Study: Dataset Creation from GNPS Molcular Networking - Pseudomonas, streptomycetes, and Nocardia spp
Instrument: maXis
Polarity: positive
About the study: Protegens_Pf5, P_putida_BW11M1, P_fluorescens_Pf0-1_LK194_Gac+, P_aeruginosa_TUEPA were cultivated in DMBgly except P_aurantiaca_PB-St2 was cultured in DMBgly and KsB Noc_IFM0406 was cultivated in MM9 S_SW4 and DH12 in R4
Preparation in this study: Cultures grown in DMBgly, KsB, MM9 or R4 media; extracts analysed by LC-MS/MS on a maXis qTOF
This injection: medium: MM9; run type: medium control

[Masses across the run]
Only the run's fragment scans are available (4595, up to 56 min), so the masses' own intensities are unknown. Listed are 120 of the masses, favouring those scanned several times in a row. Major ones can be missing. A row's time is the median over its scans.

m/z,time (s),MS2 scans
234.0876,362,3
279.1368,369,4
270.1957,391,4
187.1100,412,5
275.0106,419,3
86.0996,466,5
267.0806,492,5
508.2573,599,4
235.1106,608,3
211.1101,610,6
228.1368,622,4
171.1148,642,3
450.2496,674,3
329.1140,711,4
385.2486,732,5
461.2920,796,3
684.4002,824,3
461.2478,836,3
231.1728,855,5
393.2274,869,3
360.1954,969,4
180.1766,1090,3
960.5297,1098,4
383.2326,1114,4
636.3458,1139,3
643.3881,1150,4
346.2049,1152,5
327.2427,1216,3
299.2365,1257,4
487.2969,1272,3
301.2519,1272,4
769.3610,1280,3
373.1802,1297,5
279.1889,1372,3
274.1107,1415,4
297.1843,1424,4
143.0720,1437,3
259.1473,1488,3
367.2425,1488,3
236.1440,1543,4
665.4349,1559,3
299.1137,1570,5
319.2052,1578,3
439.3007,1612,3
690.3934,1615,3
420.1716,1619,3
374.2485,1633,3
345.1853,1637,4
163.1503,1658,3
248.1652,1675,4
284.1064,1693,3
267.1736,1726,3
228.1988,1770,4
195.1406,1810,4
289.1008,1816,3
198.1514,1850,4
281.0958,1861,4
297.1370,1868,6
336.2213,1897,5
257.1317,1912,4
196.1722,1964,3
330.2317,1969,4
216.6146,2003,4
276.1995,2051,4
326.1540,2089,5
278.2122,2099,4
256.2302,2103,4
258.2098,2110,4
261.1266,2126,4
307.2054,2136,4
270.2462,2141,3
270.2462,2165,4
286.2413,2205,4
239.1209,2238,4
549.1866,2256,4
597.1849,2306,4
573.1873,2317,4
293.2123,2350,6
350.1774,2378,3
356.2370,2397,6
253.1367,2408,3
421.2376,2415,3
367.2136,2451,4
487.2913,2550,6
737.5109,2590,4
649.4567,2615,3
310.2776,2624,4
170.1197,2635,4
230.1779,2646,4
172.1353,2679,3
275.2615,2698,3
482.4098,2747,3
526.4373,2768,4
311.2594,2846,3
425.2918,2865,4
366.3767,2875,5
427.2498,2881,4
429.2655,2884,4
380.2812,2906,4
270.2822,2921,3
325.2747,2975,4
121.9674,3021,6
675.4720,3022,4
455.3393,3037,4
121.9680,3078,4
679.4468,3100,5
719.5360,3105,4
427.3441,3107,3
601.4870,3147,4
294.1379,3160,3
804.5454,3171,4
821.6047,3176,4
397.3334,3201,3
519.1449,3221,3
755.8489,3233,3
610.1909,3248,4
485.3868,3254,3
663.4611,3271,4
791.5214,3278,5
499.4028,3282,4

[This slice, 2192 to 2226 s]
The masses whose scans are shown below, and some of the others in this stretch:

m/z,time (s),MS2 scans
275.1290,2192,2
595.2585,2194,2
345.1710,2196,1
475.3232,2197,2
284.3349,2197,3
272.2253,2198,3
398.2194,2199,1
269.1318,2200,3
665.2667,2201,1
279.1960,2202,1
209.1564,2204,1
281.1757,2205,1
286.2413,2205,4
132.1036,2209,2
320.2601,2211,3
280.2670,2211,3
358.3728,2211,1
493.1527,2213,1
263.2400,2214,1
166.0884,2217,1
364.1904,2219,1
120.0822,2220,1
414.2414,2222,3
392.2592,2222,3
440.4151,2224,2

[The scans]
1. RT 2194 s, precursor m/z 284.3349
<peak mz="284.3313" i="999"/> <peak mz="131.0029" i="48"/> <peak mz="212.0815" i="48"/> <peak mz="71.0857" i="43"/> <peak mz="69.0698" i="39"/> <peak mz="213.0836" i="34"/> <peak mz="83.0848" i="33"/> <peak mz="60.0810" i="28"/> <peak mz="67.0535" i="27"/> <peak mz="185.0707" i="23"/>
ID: By mass alone: 71.0857 C5H11+, 69.0698 C5H9+, 60.0810 C3H10N+. No formula scored well. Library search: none.

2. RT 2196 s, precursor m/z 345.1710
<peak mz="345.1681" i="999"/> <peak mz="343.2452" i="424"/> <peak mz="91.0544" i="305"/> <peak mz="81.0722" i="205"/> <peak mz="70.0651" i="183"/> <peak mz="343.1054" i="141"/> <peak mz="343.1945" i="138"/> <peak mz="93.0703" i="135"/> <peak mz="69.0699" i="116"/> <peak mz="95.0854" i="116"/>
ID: By mass alone: 95.0854 C7H11+, 93.0703 C7H9+, 91.0544 C7H7+, 70.0651 C4H8N+, 69.0699 C5H9+. Commonly read as 91.0544 (benzyl or tropylium), 70.0651 (proline immonium), though other structures fit. No formula scored well. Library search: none.

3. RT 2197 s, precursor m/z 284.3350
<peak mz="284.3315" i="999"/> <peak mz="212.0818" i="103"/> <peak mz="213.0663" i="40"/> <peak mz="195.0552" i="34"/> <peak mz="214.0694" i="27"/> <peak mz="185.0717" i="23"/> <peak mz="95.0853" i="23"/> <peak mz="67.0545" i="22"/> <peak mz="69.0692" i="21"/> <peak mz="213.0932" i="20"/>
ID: By mass alone: 67.0545 C5H7+. No formula scored well. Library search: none.

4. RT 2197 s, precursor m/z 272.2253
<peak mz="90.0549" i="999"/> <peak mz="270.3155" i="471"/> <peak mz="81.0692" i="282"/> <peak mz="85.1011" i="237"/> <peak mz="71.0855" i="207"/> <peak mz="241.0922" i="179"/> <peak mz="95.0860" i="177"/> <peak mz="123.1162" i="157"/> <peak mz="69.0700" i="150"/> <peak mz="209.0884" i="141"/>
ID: Ion C15H30NO3+, likely [M+H]+ of C15H29NO3; structure open. Confidence 0.80. Class: Carboxylic acids and derivatives.
Assigned peaks:
  69.0700: C5H9+
  71.0855: C5H11+
  81.0692: C6H9+ (loss of C9H21NO3)
  85.1011: C6H13+ (loss of C9H17NO3)
  90.0549: C3H8NO2+ (loss of C12H22O)
  95.0860: C7H11+ (loss of C8H19NO3)
  123.1162: C9H15+ (loss of C6H15NO3)
Candidates for C15H29NO3 [M+H]+, with the chance of each:
  2-(dodecanoylamino)propanoic acid, CCCCCCCCCCCC(=O)NC(C)C(=O)O 0.14
  N-Dodecanoyl-N-methylglycine, CCCCCCCCCCCC(=O)N(C)CC(=O)O 0.04
  none of these 0.82

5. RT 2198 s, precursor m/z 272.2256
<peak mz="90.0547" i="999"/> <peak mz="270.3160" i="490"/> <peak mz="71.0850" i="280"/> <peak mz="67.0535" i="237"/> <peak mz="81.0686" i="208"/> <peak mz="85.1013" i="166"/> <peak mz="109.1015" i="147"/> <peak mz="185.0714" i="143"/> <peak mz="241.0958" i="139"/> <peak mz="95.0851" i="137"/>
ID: Composition C15H30NO3+; not identified further. Confidence 0.95.
Assigned peaks:
  67.0535: C5H7+
  71.0850: C5H11+
  85.1013: C6H13+ (loss of C9H17NO3)
  90.0547: C3H8NO2+ (loss of C12H22O)
  95.0851: C7H11+ (loss of C8H19NO3)
  109.1015: C8H13+ (loss of C7H17NO3)
Candidates for C15H29NO3 [M+H]+, with the chance of each:
  2-(dodecanoylamino)propanoic acid, CCCCCCCCCCCC(=O)NC(C)C(=O)O 0.14
  N-Dodecanoyl-N-methylglycine, CCCCCCCCCCCC(=O)N(C)CC(=O)O 0.06
  none of these 0.80

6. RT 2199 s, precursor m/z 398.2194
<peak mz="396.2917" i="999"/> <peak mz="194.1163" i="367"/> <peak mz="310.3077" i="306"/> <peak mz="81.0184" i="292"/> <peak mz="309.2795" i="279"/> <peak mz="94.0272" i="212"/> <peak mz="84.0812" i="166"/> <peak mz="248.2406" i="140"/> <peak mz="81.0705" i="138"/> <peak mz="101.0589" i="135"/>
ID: By mass alone: 84.0812 C5H10N+, 81.0705 C6H9+. Commonly read as 84.0812 (lysine or pipecolate immonium), though other structures fit. No formula scored well. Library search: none.

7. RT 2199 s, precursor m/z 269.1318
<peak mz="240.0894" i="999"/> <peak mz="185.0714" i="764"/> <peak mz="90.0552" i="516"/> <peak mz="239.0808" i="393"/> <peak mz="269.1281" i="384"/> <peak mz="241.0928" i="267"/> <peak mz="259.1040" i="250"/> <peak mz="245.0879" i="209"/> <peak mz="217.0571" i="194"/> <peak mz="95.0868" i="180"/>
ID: By mass alone: 90.0552 C3H8NO2+. Candidate ion formulas, none certain: C16H17N2O2+ 0.32. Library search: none.

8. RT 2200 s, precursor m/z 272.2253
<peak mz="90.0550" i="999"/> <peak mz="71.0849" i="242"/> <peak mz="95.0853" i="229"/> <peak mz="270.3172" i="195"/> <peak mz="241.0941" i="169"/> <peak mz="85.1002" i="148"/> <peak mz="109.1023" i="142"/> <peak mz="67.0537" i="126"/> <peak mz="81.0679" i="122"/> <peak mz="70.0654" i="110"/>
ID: Composition C15H30NO3+; not identified further. Confidence 1.00. Class: Carboxylic acids and derivatives.
Assigned peaks:
  67.0537: C5H7+
  70.0654: C4H8N+
  71.0849: C5H11+
  90.0550: C3H8NO2+ (loss of C12H22O)
  95.0853: C7H11+ (loss of C8H19NO3)
  109.1023: C8H13+ (loss of C7H17NO3)
Candidates for C15H29NO3 [M+H]+, with the chance of each:
  2-(dodecanoylamino)propanoic acid, CCCCCCCCCCCC(=O)NC(C)C(=O)O 0.07
  N-Dodecanoyl-N-methylglycine, CCCCCCCCCCCC(=O)N(C)CC(=O)O 0.04
  none of these 0.89

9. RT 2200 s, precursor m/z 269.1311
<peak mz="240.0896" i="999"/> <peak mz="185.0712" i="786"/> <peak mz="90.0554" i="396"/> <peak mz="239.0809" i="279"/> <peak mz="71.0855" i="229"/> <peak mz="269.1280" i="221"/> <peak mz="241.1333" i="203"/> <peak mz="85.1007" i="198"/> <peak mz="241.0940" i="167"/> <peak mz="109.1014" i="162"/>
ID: Best formula C16H16N2O2 as [M+H]+; not identified further.
Assigned peaks:
  71.0855: C5H11+ (loss of C11H6N2O2)
  90.0554: C3H8NO2+ (loss of C13H9N)
  109.1014: C8H13+ (loss of C8H4N2O2)
  185.0712: C11H9N2O+ (loss of C5H8O)
  239.0809: C14H11N2O2+ (loss of C2H6)
  240.0896: C14H12N2O2+•
  241.1333: C15H17N2O+ (loss of CO)
  269.1280: C16H17N2O2+ precursor

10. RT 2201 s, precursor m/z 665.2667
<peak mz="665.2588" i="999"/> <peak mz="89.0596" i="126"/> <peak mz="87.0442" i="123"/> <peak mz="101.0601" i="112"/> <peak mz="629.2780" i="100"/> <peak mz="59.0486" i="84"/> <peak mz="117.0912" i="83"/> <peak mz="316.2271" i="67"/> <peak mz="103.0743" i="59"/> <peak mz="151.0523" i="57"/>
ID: By mass alone: 117.0912 C6H13O2+, 101.0601 C5H9O2+, 89.0596 C4H9O2+, 87.0442 C4H7O2+, 59.0486 C3H7O+. Commonly read as 89.0596 (polyethylene glycol unit), though other structures fit. No formula scored well. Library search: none.

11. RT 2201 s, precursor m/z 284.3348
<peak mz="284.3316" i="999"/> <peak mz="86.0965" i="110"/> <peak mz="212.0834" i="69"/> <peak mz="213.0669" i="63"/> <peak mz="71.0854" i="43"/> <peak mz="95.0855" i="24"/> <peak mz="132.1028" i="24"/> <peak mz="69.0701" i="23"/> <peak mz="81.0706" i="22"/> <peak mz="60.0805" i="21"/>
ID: By mass alone: 71.0854 C5H11+, 69.0701 C5H9+, 60.0805 C3H10N+. No formula scored well. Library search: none.

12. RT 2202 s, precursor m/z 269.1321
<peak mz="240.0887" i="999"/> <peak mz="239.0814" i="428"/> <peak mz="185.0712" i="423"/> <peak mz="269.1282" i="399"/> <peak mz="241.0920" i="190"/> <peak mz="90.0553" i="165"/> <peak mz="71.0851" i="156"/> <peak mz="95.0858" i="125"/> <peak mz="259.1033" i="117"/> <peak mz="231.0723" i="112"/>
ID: By mass alone: 95.0858 C7H11+, 90.0553 C3H8NO2+, 71.0851 C5H11+. Candidate ion formulas, none certain: C16H17N2O2+ 0.17. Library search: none.

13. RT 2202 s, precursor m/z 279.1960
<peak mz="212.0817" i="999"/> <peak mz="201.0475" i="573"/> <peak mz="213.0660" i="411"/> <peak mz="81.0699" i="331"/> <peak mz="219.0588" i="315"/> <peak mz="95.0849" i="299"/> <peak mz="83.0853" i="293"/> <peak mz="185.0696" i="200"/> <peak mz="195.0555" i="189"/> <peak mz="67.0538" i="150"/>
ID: By mass alone: 83.0853 C6H11+, 81.0699 C6H9+, 67.0538 C5H7+. No formula scored well. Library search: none.

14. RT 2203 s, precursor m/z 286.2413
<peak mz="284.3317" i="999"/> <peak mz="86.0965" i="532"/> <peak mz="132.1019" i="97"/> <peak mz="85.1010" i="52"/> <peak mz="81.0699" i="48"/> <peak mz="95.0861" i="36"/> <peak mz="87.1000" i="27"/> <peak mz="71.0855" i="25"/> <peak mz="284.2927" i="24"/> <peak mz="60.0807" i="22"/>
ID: Composition C16H32NO3+; not identified further. Much of the strong signal is not assigned to this ion.

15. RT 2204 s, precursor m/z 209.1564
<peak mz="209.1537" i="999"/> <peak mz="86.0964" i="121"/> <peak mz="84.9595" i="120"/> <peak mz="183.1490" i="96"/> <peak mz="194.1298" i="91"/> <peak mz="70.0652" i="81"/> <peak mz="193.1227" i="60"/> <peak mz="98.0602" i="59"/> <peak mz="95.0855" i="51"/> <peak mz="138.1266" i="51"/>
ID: No formula scored well. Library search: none.

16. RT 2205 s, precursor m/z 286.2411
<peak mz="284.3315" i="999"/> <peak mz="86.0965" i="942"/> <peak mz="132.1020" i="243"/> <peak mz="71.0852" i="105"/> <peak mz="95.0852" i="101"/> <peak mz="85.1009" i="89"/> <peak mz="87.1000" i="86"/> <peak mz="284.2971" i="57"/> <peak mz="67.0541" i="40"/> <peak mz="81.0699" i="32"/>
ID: Composition C16H32NO3+; not identified further. Confidence 0.99. Class: Carboxylic acids and derivatives.
Assigned peaks:
  67.0541: C5H7+
  71.0852: C5H11+
  85.1009: C6H13+
  86.0965: C5H12N+
  95.0852: C7H11+ (loss of C9H21NO3)
  132.1020: C6H14NO2+ (loss of C10H18O)

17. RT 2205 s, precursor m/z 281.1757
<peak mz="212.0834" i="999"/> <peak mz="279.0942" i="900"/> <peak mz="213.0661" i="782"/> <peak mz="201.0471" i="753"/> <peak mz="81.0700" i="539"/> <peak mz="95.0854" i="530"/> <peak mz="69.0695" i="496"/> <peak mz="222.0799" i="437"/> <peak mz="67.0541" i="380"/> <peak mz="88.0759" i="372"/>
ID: By mass alone: 95.0854 C7H11+, 88.0759 C4H10NO+, 81.0700 C6H9+, 69.0695 C5H9+, 67.0541 C5H7+. No formula scored well. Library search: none.

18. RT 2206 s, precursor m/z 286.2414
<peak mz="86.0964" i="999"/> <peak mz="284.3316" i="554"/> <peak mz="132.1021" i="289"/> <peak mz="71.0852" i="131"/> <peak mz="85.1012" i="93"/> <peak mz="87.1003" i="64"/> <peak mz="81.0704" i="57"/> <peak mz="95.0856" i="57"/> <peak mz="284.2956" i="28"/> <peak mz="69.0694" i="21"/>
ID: [M+H]+ of C16H31NO3; a weak lead is Leu-C10:0, CCCCCCCCCC(=O)NC(CC(C)C)C(=O)O or something close to it. Confidence 0.69. Class: Carboxylic acids and derivatives.
Assigned peaks:
  71.0852: C5H11+
  81.0704: C6H9+
  85.1012: C6H13+
  86.0964: C5H12N+
  95.0856: C7H11+ (loss of C9H21NO3)
  132.1021: C6H14NO2+ (loss of C10H18O)
Candidates for C16H31NO3 [M+H]+, with the chance of each:
  Leu-C10:0, CCCCCCCCCC(=O)NC(CC(C)C)C(=O)O 0.22
  none of these 0.78

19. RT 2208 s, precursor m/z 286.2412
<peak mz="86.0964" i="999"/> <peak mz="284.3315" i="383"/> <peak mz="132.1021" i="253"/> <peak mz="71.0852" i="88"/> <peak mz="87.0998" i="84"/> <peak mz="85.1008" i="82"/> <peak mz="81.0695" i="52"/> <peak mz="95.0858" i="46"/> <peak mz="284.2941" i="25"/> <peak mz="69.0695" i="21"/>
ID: Ion C16H32NO3+, likely [M+H]+ of C16H31NO3; structure open. Confidence 0.95. Class: Carboxylic acids and derivatives.
Assigned peaks:
  71.0852: C5H11+
  81.0695: C6H9+
  85.1008: C6H13+
  86.0964: C5H12N+
  95.0858: C7H11+ (loss of C9H21NO3)
  132.1021: C6H14NO2+ (loss of C10H18O)

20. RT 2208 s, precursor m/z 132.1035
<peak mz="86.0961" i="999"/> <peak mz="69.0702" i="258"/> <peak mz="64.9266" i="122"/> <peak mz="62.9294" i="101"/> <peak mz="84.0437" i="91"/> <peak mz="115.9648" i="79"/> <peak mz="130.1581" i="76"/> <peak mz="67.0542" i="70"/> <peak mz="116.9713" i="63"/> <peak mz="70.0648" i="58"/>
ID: Composition C6H14NO2+; not identified further. Possibly formed in the source. Confidence 1.00.
Assigned peaks:
  67.0542: C5H7+
  69.0702: C5H9+ (loss of CH5NO2)
  70.0648: C4H8N+ (loss of C2H6O2)
  84.0437: C4H6NO+
  86.0961: C5H12N+ (loss of CH2O2)

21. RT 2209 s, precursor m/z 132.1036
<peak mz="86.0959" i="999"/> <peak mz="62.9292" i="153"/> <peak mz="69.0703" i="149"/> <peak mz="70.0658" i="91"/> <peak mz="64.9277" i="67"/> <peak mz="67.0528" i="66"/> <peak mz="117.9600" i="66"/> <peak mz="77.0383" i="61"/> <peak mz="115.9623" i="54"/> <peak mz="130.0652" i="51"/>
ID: Composition C6H14NO2+; not identified further. Confidence 0.99. Class: Carboxylic acids and derivatives. Possibly formed in the source.
Assigned peaks:
  69.0703: C5H9+ (loss of CH5NO2)
  70.0658: C4H8N+ (loss of C2H6O2)
  86.0959: C5H12N+ (loss of CH2O2)

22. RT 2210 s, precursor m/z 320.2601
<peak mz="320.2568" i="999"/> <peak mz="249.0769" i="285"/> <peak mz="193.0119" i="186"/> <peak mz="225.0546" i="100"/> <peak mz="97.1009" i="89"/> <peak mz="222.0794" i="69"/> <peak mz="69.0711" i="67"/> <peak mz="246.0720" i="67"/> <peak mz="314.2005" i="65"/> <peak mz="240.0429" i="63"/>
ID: By mass alone: 97.1009 C7H13+. No formula scored well. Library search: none.

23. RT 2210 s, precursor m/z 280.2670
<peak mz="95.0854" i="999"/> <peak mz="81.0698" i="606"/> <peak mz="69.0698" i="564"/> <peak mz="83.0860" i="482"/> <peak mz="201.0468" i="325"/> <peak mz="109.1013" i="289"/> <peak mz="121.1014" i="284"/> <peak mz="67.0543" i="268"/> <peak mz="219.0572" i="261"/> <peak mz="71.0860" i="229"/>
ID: Composition C18H34NO+; not identified further. Confidence 1.00. Class: Fatty Acyls.
Assigned peaks:
  67.0543: C5H7+
  69.0698: C5H9+
  71.0860: C5H11+
  81.0698: C6H9+ (loss of C12H25NO)
  83.0860: C6H11+ (loss of C12H23NO)
  95.0854: C7H11+ (loss of C11H23NO)
  109.1013: C8H13+ (loss of C10H21NO)
  121.1014: C9H13+ (loss of C9H21NO)

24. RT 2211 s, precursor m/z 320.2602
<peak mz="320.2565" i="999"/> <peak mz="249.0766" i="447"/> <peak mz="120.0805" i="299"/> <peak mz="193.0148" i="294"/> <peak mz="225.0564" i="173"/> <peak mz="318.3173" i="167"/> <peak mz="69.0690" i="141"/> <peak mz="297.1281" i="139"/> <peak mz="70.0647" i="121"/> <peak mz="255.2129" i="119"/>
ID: By mass alone: 120.0805 C8H10N+, 70.0647 C4H8N+. Commonly read as 120.0805 (phenylalanine immonium), 70.0647 (proline immonium), though other structures fit. No formula scored well. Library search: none.

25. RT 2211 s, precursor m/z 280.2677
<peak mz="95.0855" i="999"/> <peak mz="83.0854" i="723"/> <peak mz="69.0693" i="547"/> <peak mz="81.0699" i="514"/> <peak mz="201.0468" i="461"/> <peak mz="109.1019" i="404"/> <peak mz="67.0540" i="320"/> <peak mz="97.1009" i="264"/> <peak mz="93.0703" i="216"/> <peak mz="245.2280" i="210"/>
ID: Neutral losses: H2O + NH3 to 245.2280. By mass alone: 69.0693 C5H9+, 67.0540 C5H7+. No formula scored well. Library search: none.

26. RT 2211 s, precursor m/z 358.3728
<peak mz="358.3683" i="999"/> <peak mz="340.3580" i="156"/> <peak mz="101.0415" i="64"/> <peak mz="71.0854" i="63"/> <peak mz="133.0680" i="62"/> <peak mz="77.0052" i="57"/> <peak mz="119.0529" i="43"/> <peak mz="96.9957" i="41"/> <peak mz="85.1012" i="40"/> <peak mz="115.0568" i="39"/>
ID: Neutral losses: H2O to 340.3580. By mass alone: 85.1012 C6H13+, 71.0854 C5H11+. No formula scored well. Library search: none.

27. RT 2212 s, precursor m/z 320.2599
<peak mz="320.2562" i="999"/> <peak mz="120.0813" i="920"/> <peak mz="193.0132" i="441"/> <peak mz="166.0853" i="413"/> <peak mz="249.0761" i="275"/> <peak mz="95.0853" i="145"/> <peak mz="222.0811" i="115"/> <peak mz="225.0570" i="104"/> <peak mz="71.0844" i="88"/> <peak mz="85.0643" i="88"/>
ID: By mass alone: 120.0813 C8H10N+, 95.0853 C7H11+. Commonly read as 120.0813 (phenylalanine immonium), though other structures fit. No formula scored well. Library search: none.

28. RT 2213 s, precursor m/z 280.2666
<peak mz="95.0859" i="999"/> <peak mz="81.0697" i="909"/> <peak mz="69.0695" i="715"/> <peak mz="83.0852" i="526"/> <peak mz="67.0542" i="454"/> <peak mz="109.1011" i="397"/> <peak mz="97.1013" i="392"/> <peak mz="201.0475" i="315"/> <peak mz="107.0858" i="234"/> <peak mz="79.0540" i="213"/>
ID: Composition C18H34NO+; not identified further. Confidence 1.00. Class: Fatty Acyls.
Assigned peaks:
  67.0542: C5H7+
  69.0695: C5H9+
  79.0540: C6H7+
  81.0697: C6H9+ (loss of C12H25NO)
  83.0852: C6H11+ (loss of C12H23NO)
  95.0859: C7H11+ (loss of C11H23NO)
  97.1013: C7H13+ (loss of C11H21NO)
  107.0858: C8H11+ (loss of C10H23NO)
  109.1011: C8H13+ (loss of C10H21NO)

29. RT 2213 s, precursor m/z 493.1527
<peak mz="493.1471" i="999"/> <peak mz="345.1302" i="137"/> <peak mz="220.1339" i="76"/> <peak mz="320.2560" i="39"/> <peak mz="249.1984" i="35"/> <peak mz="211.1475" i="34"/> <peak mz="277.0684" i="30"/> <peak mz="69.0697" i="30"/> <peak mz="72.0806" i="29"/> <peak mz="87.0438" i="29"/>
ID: By mass alone: 87.0438 C4H7O2+, 72.0806 C4H10N+, 69.0697 C5H9+. No formula scored well. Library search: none.

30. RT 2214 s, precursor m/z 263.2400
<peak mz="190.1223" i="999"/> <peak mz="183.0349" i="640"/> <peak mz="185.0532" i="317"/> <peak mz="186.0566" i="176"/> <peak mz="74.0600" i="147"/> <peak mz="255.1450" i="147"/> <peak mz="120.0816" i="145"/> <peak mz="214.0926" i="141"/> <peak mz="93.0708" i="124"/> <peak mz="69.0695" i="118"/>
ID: No formula scored well. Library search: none.

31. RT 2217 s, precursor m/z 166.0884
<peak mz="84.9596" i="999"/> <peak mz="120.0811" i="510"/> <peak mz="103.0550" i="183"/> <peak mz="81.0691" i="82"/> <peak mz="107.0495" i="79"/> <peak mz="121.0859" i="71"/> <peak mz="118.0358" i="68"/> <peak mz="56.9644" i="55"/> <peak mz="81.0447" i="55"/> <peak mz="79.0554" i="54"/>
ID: Neutral losses: CH2O2 to 120.0811. By mass alone: 120.0811 C8H10N+, 107.0495 C7H7O+. Commonly read as 120.0811 (phenylalanine immonium), though other structures fit. No formula scored well. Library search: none.

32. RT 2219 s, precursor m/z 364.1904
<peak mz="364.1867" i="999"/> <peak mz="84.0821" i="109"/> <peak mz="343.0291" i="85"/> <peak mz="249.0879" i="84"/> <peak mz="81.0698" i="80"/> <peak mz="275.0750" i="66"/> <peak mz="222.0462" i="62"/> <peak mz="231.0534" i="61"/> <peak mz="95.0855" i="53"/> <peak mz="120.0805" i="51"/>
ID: Ion formula probably C18H26N3O5+. The call may need more than this one scan.

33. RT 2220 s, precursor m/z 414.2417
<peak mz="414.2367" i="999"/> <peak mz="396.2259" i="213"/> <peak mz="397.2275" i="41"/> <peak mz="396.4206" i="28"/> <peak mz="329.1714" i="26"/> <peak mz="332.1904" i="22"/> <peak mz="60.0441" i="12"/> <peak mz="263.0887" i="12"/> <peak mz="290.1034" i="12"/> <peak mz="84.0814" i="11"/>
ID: Ion C21H33N3NaO4+, likely [M+Na]+ of C21H33N3O4; structure open. Another ion of the same compound would help confirm this. Confidence 0.81.
Assigned peaks:
  60.0441: C2H6NO+
  84.0814: C5H10N+
  396.2259: C21H31N3NaO3+ (loss of H2O)
  414.2367: C21H33N3NaO4+ precursor

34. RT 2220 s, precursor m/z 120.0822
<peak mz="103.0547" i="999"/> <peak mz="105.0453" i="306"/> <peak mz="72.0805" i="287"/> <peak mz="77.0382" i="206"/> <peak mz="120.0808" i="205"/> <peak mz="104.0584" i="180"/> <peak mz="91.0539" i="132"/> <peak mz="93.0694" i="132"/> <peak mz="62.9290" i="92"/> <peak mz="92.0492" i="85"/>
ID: Composition C8H10N+; not identified further. Confidence 0.99.
Assigned peaks:
  77.0382: C6H5+ (loss of C2H5N)
  91.0539: C7H7+ (loss of CH3N)
  92.0492: C6H6N+ (loss of C2H4)
  93.0694: C7H9+ (loss of HCN)
  103.0547: C8H7+ (loss of NH3)
  120.0808: C8H10N+ precursor

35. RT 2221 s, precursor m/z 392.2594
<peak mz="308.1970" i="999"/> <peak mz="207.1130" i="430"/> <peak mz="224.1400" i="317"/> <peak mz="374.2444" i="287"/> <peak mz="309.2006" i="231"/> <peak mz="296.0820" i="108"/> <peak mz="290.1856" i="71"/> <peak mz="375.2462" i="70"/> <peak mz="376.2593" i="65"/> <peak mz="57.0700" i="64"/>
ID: Elutes with scan 33, and together they fit one molecule, C21H33N3O4, as [M+Na]+ there and [M+H]+ here. That would make the ion C21H34N3O4+.
Assigned peaks:
  57.0700: C4H9+
  207.1130: C11H15N2O2+ (loss of C10H19NO2)
  224.1400: C11H18N3O2+ (loss of C10H16O2)
  290.1856: C16H24N3O2+ (loss of C5H10O2)
  308.1970: C16H26N3O3+ (loss of C5H8O)
  374.2444: C21H32N3O3+ (loss of H2O)

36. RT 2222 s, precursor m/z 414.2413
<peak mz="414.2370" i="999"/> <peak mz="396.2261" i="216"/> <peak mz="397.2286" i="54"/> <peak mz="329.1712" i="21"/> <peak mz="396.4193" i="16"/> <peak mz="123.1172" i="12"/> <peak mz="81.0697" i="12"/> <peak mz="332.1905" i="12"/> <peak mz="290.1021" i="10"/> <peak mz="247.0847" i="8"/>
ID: Ion C21H33N3NaO4+, likely [M+Na]+ of C21H33N3O4; structure open. Another ion of the same compound would help confirm this. Confidence 0.91.
Assigned peaks:
  81.0697: C6H9+
  123.1172: C9H15+
  396.2261: C21H31N3NaO3+ (loss of H2O)
  414.2370: C21H33N3NaO4+ precursor

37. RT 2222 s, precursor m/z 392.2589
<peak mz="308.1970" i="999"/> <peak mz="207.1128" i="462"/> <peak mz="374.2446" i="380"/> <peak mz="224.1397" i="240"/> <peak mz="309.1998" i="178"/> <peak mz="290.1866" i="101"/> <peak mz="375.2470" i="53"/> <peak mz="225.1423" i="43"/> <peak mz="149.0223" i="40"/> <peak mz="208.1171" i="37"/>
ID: Comes out with scan 33, and the two masses fit one molecule, C21H33N3O4, as [M+Na]+ there and [M+H]+ here. That would make the ion C21H34N3O4+.
Assigned peaks:
  207.1128: C11H15N2O2+ (loss of C10H19NO2)
  224.1397: C11H18N3O2+ (loss of C10H16O2)
  290.1866: C16H24N3O2+ (loss of C5H10O2)
  308.1970: C16H26N3O3+ (loss of C5H8O)
  374.2446: C21H32N3O3+ (loss of H2O)
Candidates for C21H33N3O4 [M+H]+, with the chance of each:
  CC(C)(C)C(=O)Nc1cc(NC(=O)C(C)(C)C)c(O)c(NC(=O)C(C)(C)C)c1 (in silico) 0.04
  CC(C)CC(=O)Nc1cc(NC(=O)CC(C)C)c(O)c(NC(=O)CC(C)C)c1 (in silico) 0.04
  CCCCC(=O)Nc1cc(NC(=O)CCCC)c(O)c(NC(=O)CCCC)c1 (in silico) 0.03
  none of these 0.89

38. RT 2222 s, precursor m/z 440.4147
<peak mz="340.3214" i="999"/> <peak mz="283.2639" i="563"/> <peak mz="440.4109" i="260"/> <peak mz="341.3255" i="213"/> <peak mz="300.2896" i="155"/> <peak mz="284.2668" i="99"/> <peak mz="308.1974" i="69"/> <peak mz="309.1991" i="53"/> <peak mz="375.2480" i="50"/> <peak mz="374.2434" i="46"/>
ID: Ion C27H54NO3+, likely [M+H]+ of C27H53NO3; structure open. Confidence 0.91.
Assigned peaks:
  283.2639: C18H35O2+ (loss of C9H19NO)
  300.2896: C18H38NO2+ (loss of C9H16O)
  340.3214: C21H42NO2+ (loss of C6H12O)
  440.4109: C27H54NO3+ precursor
Candidates for C27H53NO3 [M+H]+, with the chance of each:
  CCCCCCCCCCCCCCCC(=O)OCCN1C(C)(C)CC(O)CC1(C)C (in silico) 0.20
  none of these 0.80

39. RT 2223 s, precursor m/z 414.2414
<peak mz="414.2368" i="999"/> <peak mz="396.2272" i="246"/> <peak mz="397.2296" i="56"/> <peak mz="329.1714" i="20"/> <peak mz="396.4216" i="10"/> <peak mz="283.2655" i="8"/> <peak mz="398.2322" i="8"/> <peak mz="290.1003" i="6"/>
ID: Ion C21H33N3NaO4+, likely [M+Na]+ of C21H33N3O4; structure open. Another ion of the same compound would help confirm this. Confidence 0.91.
Assigned peaks:
  396.2272: C21H31N3NaO3+ (loss of H2O)
  414.2368: C21H33N3NaO4+ precursor

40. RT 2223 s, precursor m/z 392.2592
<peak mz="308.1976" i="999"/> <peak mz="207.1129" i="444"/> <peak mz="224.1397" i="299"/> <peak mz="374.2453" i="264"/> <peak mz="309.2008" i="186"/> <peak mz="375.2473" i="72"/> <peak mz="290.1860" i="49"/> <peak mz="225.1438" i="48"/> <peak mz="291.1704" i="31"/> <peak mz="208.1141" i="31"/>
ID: Appears at about the same time as scan 33, and together they fit one molecule, C21H33N3O4, as [M+Na]+ there and [M+H]+ here. So this ion is probably C21H34N3O4+.
Assigned peaks:
  207.1129: C11H15N2O2+ (loss of C10H19NO2)
  224.1397: C11H18N3O2+ (loss of C10H16O2)
  290.1860: C16H24N3O2+ (loss of C5H10O2)
  308.1976: C16H26N3O3+ (loss of C5H8O)
  374.2453: C21H32N3O3+ (loss of H2O)
Candidates for C21H33N3O4 [M+H]+, with the chance of each:
  CC(C)(C)C(=O)Nc1cc(NC(=O)C(C)(C)C)c(O)c(NC(=O)C(C)(C)C)c1 (in silico) 0.04
  CC(C)CC(=O)Nc1cc(NC(=O)CC(C)C)c(O)c(NC(=O)CC(C)C)c1 (in silico) 0.04
  CCCCC(=O)Nc1cc(NC(=O)CCCC)c(O)c(NC(=O)CCCC)c1 (in silico) 0.03
  none of these 0.89

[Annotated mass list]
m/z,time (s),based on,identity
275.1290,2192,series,"probably an ethoxylated polymer, one of a series with steps of C2H4O"
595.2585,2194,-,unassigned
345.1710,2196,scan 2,unassigned
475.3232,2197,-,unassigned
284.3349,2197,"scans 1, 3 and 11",unassigned
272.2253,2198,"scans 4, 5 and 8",probably C15H29NO3 [M+H]+
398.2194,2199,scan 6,unassigned
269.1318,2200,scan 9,probably C16H16N2O2 [M+H]+
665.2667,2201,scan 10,unassigned
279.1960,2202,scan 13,unassigned
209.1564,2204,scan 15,unassigned
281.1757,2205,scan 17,unassigned
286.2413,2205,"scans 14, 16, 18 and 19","tentatively Leu-C10:0 or an isomer, C16H31NO3 [M+H]+"
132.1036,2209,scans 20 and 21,C6H14NO2+
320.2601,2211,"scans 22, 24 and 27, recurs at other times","unassigned (perhaps background, or a peak's tail)"
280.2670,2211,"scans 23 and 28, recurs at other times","C18H34NO+ (perhaps background, or a peak's tail)"
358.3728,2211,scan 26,unassigned
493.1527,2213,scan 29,unassigned
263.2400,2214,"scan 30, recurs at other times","unassigned (perhaps background, or a peak's tail)"
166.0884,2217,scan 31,unassigned
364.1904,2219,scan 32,tentatively C18H26N3O5+
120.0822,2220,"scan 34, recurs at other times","C8H10N+ (perhaps background, or a peak's tail)"
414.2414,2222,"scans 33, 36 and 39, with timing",probably [M+Na]+ of the molecule that gives 392.2592 (C21H33N3O4)
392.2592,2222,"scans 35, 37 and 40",probably C21H33N3O4 [M+H]+
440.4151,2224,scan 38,probably C27H53NO3 [M+H]+

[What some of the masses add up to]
- At 2222 s, 2 masses probably come from one molecule, C21H33N3O4: 392.2592 [M+H]+ and 414.2414 [M+Na]+.